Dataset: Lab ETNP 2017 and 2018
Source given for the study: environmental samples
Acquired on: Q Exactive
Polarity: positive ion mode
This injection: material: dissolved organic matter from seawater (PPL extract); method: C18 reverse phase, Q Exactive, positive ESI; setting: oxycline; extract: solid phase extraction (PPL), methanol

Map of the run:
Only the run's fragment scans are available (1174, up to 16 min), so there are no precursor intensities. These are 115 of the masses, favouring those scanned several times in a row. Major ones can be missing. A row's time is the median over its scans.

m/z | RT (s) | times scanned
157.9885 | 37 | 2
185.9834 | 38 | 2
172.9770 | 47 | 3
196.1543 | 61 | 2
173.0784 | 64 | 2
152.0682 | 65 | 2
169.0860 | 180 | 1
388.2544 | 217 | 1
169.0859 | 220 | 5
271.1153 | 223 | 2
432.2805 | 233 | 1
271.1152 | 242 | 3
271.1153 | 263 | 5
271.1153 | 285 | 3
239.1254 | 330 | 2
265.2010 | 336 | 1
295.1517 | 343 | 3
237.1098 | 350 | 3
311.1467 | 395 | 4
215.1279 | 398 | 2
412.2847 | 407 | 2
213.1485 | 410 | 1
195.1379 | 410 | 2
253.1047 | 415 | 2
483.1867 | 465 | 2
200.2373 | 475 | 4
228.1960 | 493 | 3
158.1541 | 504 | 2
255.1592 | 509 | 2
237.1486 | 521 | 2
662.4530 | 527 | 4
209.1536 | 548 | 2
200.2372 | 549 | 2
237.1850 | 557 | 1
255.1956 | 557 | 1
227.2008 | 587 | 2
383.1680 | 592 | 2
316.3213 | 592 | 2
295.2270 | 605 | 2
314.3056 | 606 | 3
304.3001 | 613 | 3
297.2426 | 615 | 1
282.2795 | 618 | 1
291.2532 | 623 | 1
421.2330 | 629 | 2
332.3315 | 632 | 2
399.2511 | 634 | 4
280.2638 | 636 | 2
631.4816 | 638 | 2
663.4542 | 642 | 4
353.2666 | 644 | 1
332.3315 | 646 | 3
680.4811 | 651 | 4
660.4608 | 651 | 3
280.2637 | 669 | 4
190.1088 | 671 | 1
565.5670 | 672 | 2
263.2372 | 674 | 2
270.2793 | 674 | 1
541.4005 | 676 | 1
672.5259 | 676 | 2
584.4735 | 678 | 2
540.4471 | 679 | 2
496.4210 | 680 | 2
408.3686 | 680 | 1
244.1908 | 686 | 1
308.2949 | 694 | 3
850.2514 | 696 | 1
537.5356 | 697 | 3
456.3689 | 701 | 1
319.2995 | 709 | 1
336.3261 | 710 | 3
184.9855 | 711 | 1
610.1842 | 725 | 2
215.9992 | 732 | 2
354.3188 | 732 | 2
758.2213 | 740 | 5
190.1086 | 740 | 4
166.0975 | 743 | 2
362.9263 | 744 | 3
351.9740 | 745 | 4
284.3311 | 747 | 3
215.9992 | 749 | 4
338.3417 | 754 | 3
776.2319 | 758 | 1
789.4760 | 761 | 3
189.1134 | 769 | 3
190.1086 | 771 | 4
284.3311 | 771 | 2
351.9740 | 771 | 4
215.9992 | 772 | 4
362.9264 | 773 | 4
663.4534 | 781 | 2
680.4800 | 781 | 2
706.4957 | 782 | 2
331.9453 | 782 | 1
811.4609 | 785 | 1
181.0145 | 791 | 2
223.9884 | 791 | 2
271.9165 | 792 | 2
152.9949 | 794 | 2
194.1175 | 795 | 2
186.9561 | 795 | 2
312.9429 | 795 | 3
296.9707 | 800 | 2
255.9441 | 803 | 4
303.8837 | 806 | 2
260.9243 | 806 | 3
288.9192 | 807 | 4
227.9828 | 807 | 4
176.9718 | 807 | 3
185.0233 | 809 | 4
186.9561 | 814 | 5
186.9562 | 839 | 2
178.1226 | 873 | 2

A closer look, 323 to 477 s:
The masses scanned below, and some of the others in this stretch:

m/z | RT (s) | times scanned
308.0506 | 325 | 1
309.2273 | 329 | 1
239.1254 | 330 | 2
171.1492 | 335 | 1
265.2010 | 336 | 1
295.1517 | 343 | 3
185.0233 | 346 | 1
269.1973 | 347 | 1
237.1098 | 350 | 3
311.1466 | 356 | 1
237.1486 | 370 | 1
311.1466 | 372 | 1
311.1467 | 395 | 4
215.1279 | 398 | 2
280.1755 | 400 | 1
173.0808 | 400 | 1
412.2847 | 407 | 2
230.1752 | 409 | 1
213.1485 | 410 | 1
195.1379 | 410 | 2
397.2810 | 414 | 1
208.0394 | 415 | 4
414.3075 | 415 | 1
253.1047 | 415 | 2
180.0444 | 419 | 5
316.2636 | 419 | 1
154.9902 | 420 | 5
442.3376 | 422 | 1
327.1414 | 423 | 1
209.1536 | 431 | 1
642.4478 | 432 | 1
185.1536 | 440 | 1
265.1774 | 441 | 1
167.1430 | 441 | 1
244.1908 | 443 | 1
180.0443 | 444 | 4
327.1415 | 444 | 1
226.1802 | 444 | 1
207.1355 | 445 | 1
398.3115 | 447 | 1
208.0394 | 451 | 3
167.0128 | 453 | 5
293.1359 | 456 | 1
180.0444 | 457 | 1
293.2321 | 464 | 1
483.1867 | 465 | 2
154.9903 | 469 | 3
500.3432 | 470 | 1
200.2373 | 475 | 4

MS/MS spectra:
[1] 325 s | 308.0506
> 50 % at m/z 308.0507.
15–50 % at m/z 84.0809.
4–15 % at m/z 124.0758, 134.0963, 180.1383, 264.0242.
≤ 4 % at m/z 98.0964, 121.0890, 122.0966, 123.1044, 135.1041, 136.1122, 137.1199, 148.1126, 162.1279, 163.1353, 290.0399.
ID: Fragments with one fitting formula: 84.0809 C5H10N+. No confident formula. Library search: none.

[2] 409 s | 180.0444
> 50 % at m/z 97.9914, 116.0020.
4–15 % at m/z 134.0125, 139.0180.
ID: Reads as calcium adduct ion (CaC6H10N3O+).

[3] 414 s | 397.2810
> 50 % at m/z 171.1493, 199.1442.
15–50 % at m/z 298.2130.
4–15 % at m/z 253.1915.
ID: Best ion formula, uncertain: C20H37N4O4+.
Peaks:
- 171.1493 C9H19N2O+
- 199.1442 C10H19N2O2+
- 253.1915 C14H25N2O2+
- 298.2130 C15H28N3O3+ loss of C5H9NO

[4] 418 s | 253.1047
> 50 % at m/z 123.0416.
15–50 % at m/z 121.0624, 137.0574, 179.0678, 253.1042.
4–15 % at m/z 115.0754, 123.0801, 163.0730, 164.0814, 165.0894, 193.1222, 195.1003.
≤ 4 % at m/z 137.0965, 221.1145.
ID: C11H18NaO5+; most likely C11H18O5 as [M+Na]+. No structure assigned.
Peaks:
- 115.0754 C6H11O2+
- 121.0624 C6H10NaO+
- 123.0416 C5H8NaO2+
- 123.0801 C8H11O+
- 137.0574 C6H10NaO2+
- 163.0730 C8H12NaO2+ loss of C3H6O3
- 165.0894 C8H14NaO2+ loss of C3H4O3
- 179.0678 C8H12NaO3+ loss of C3H6O2
- 195.1003 C9H16NaO3+ loss of C2H2O2
- 253.1042 C11H18NaO5+ (precursor)

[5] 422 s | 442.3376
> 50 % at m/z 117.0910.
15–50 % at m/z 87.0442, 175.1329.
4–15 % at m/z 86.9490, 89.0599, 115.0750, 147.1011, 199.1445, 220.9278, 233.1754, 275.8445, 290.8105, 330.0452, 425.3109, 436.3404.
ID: [M+NH4]+ of C21H44O8, probably PPG (7), CC(O)COC(C)COC(C)COC(C)COC(C)COC(C)COC(C)CO. Likely class: Organooxygen compounds.
Peaks:
- 87.0442 C4H7O2+
- 89.0599 C4H9O2+ (piece *COC(C)CO)
- 115.0750 C6H11O2+
- 117.0910 C6H13O2+
- 147.1011 C7H15O3+ (piece *COC(C)COC(C)CO)
- 175.1329 C9H19O3+
- 233.1754 C12H25O4+
- 425.3109 C21H45O8+ loss of NH3
Structure candidates for C21H44O8 [M+NH4]+, most likely first:
- PPG (7), CC(O)COC(C)COC(C)COC(C)COC(C)COC(C)COC(C)CO (0.72)
- CC(O)COCC(C)OCC(C)OCC(C)OCC(C)OCC(C)OCC(C)O (0.04)
- none of these (0.24)

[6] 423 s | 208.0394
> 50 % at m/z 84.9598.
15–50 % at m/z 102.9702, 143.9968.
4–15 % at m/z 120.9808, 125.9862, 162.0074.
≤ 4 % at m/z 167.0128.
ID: Reads as calcium adduct ion (CaC7H10N3O2+).

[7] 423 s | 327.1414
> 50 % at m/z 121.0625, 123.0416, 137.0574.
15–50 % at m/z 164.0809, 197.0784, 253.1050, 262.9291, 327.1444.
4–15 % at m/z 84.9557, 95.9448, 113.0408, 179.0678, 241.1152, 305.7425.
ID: C14H24NaO7+; most likely C14H24O7 as [M+Na]+. No structure assigned.
Peaks:
- 121.0625 C6H10NaO+
- 123.0416 C5H8NaO2+
- 137.0574 C6H10NaO2+
- 179.0678 C8H12NaO3+
- 197.0784 C8H14NaO4+
- 253.1050 C11H18NaO5+ loss of C3H6O2
- 327.1444 C14H24NaO7+ (precursor)

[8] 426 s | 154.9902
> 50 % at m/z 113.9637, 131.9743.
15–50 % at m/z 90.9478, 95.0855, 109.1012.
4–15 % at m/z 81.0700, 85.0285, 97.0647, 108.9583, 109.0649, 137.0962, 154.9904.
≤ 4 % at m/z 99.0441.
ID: Reads as iron adduct ion (FeC4H7N2O+).

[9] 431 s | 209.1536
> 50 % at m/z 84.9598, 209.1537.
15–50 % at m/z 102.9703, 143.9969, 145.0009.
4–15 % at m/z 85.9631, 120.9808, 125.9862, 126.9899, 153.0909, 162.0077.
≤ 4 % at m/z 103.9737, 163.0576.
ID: Best ion formula, uncertain: C13H21O2+. This scan alone may not settle the call. Much of the strong signal is not assigned to this ion.

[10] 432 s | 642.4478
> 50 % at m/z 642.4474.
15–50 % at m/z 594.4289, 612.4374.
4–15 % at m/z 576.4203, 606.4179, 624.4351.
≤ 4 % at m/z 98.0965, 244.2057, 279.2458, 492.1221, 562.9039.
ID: Mass differences fit H2O to 624.4351, CH2O to 612.4374. Candidate ion formulas, none certain: C37H60N3O6+, score 0.68. Top candidate: [M+H]+ of C37H59N3O6. Assuming C37H60N3O6+: peaks explained: 624.4351 C37H58N3O5+, 612.4374 C36H58N3O5+, 594.4289 C36H56N3O4+, 244.2057 C17H26N+, 98.0965 C6H12N+. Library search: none.

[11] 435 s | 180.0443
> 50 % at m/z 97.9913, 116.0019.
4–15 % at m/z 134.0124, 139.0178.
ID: Reads as calcium adduct ion (CaC6H10N3O+).

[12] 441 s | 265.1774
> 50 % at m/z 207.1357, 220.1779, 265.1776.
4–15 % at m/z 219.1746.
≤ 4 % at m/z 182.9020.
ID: Best ion formula, uncertain: C14H26NaO3+.
Peaks:
- 207.1357 C11H20NaO2+ loss of C3H6O
- 265.1776 C14H26NaO3+ (precursor)

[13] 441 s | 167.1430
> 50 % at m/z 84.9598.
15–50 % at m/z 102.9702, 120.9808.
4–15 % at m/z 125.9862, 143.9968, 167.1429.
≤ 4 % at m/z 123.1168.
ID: Composition C11H19O+; not identified further. This scan alone may not settle the call. Much of the strong signal is not assigned to this ion.

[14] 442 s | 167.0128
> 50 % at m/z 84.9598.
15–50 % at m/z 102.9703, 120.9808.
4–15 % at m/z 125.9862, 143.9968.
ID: Reads as inorganic or metal-containing ion.

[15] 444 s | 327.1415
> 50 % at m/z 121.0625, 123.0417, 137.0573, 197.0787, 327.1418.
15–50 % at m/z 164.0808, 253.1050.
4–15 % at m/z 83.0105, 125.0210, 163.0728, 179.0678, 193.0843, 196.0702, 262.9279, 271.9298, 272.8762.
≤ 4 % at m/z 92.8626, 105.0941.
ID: C14H24NaO7+; most likely C14H24O7 as [M+Na]+. No structure assigned.
Peaks:
- 83.0105 C2H4NaO2+
- 121.0625 C6H10NaO+
- 123.0417 C5H8NaO2+
- 125.0210 C4H6NaO3+
- 137.0573 C6H10NaO2+
- 163.0728 C8H12NaO2+
- 179.0678 C8H12NaO3+
- 193.0843 C9H14NaO3+
- 197.0787 C8H14NaO4+
- 253.1050 C11H18NaO5+ loss of C3H6O2
- 327.1418 C14H24NaO7+ (precursor)

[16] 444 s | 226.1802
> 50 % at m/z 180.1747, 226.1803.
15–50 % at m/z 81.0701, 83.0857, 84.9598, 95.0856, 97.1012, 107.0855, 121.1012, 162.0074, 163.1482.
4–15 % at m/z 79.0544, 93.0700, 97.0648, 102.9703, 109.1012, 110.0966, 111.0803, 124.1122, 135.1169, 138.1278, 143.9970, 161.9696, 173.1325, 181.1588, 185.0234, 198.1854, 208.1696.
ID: Best ion formula, uncertain: C13H24NO2+.
Peaks:
- 79.0544 C6H7+
- 81.0701 C6H9+
- 83.0857 C6H11+
- 93.0700 C7H9+
- 95.0856 C7H11+
- 97.0648 C6H9O+
- 97.1012 C7H13+
- 107.0855 C8H11+
- 109.1012 C8H13+
- 110.0966 C7H12N+
- 111.0803 C7H11O+
- 121.1012 C9H13+
- 124.1122 C8H14N+
- 135.1169 C10H15+ loss of C3H9NO2
- 138.1278 C9H16N+ loss of C4H8O2
- 163.1482 C12H19+ loss of CH5NO2
- 173.1325 C13H17+ loss of 2 H2O + NH3
- 180.1747 C12H22N+ loss of CH2O2
- 181.1588 C12H21O+ loss of CH3NO
- 198.1854 C12H24NO+ loss of CO
- 208.1696 C13H22NO+ loss of H2O
- 226.1803 C13H24NO2+ (precursor)

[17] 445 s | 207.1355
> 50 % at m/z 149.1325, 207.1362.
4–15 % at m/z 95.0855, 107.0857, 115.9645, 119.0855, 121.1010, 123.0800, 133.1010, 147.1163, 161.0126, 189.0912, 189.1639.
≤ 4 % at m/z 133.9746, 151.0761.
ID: C11H20NaO2+; most likely C11H20O2 as [M+Na]+. No structure assigned. Another ion of the same compound would help confirm this.
Peaks:
- 95.0855 C7H11+
- 107.0857 C8H11+
- 119.0855 C9H11+
- 121.1010 C9H13+
- 123.0800 C8H11O+
- 133.1010 C10H13+
- 147.1163 C11H15+
- 149.1325 C11H17+
- 207.1362 C11H20NaO2+ (precursor)

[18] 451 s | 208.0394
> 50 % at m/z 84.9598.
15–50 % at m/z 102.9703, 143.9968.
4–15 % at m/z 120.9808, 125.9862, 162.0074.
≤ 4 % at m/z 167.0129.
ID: Reads as calcium adduct ion (CaC7H10N3O2+).

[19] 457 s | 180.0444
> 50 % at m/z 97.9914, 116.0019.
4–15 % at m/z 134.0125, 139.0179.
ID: Reads as calcium adduct ion (CaC6H10N3O+).

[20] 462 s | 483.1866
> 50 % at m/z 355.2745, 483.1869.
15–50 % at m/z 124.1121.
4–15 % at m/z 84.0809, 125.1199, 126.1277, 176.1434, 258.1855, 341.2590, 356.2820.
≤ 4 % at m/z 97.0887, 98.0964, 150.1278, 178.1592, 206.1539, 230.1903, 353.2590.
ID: Fragments with one fitting formula: 126.1277 C8H16N+, 124.1121 C8H14N+, 98.0964 C6H12N+, 84.0809 C5H10N+. No confident formula. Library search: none.

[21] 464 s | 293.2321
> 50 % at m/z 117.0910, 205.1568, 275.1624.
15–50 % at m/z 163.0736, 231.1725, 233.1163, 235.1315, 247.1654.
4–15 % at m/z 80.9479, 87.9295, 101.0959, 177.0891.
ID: Composition C15H33O5+; not identified further. This scan alone may not settle the call.

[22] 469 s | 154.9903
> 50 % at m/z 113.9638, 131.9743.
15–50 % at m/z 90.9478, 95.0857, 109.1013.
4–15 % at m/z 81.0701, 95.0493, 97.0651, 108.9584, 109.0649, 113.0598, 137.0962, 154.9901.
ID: Reads as iron adduct ion (FeC4H7N2O+).

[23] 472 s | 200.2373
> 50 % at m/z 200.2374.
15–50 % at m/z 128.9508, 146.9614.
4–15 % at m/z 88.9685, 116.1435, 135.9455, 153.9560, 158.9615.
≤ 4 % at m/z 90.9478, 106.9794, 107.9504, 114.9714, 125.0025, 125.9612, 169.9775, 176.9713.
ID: Best ion formula, uncertain: C13H30N+. The call may need more than this one scan.

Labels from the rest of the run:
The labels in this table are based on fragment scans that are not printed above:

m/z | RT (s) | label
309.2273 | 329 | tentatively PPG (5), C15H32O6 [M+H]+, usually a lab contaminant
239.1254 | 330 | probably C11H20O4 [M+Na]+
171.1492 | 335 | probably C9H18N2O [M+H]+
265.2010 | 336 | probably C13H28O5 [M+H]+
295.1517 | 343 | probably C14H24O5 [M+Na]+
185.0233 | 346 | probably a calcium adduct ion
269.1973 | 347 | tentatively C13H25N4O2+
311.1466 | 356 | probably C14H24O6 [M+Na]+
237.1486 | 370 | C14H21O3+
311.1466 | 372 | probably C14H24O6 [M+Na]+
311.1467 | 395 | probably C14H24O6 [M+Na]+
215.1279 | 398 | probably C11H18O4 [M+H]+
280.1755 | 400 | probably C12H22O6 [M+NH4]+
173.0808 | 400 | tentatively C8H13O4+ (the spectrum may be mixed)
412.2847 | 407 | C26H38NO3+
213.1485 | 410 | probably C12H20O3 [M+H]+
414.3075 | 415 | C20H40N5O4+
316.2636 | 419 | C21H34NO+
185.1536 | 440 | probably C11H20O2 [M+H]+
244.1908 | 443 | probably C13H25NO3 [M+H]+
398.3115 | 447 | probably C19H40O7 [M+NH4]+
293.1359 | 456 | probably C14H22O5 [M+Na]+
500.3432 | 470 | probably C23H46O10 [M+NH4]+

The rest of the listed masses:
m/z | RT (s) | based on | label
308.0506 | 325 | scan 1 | not assigned
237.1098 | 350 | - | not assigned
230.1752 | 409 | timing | probably [M+NH4]+ of the molecule that gives 213.1485 (C12H20O3)
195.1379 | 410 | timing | probably [M+H-H2O]+ of the molecule that gives 213.1485 (C12H20O3)
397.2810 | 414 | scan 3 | tentatively C20H37N4O4+
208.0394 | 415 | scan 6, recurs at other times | probably a calcium adduct ion (perhaps background, or a peak's tail)
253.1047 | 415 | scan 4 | probably C11H18O5 [M+Na]+
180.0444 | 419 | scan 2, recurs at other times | probably a calcium adduct ion (perhaps background, or a peak's tail)
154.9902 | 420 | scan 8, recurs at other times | probably an iron adduct ion (perhaps background, or a peak's tail)
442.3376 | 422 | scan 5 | likely PPG (7), C21H44O8 [M+NH4]+, usually a lab contaminant
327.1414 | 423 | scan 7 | probably C14H24O7 [M+Na]+
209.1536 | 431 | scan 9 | tentatively C13H21O2+ (the spectrum may be mixed)
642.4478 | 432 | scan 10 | not assigned
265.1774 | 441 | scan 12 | tentatively C14H26NaO3+
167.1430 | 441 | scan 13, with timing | probably [M+H-H2O]+ of the molecule that gives 185.1536 (C11H20O2)
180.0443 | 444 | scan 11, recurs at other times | probably a calcium adduct ion (perhaps background, or a peak's tail)
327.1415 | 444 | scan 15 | probably C14H24O7 [M+Na]+
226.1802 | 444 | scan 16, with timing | probably [M+H-H2O]+ of the molecule that gives 244.1908 (C13H25NO3)
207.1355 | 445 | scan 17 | probably C11H20O2 [M+Na]+
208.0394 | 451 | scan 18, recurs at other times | probably a calcium adduct ion (perhaps background, or a peak's tail)
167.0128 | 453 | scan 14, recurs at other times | probably an inorganic or metal-containing ion (perhaps background, or a peak's tail)
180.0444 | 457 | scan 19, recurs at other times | probably a calcium adduct ion (perhaps background, or a peak's tail)
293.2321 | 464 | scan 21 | probably C15H33O5+
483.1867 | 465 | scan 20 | not assigned
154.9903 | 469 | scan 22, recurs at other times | probably an iron adduct ion (perhaps background, or a peak's tail)
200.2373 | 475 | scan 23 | tentatively C13H30N+

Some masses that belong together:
- At 410 s, 3 masses probably come from one molecule, C12H20O3: 213.1485 [M+H]+, 230.1752 [M+NH4]+ and 195.1379 [M+H-H2O]+.
- At 440 s, 2 masses probably come from one molecule, C11H20O2: 185.1536 [M+H]+ and 167.1430 [M+H-H2O]+.
- At 443 s, 2 masses probably come from one molecule, C13H25NO3: 244.1908 [M+H]+ and 226.1802 [M+H-H2O]+.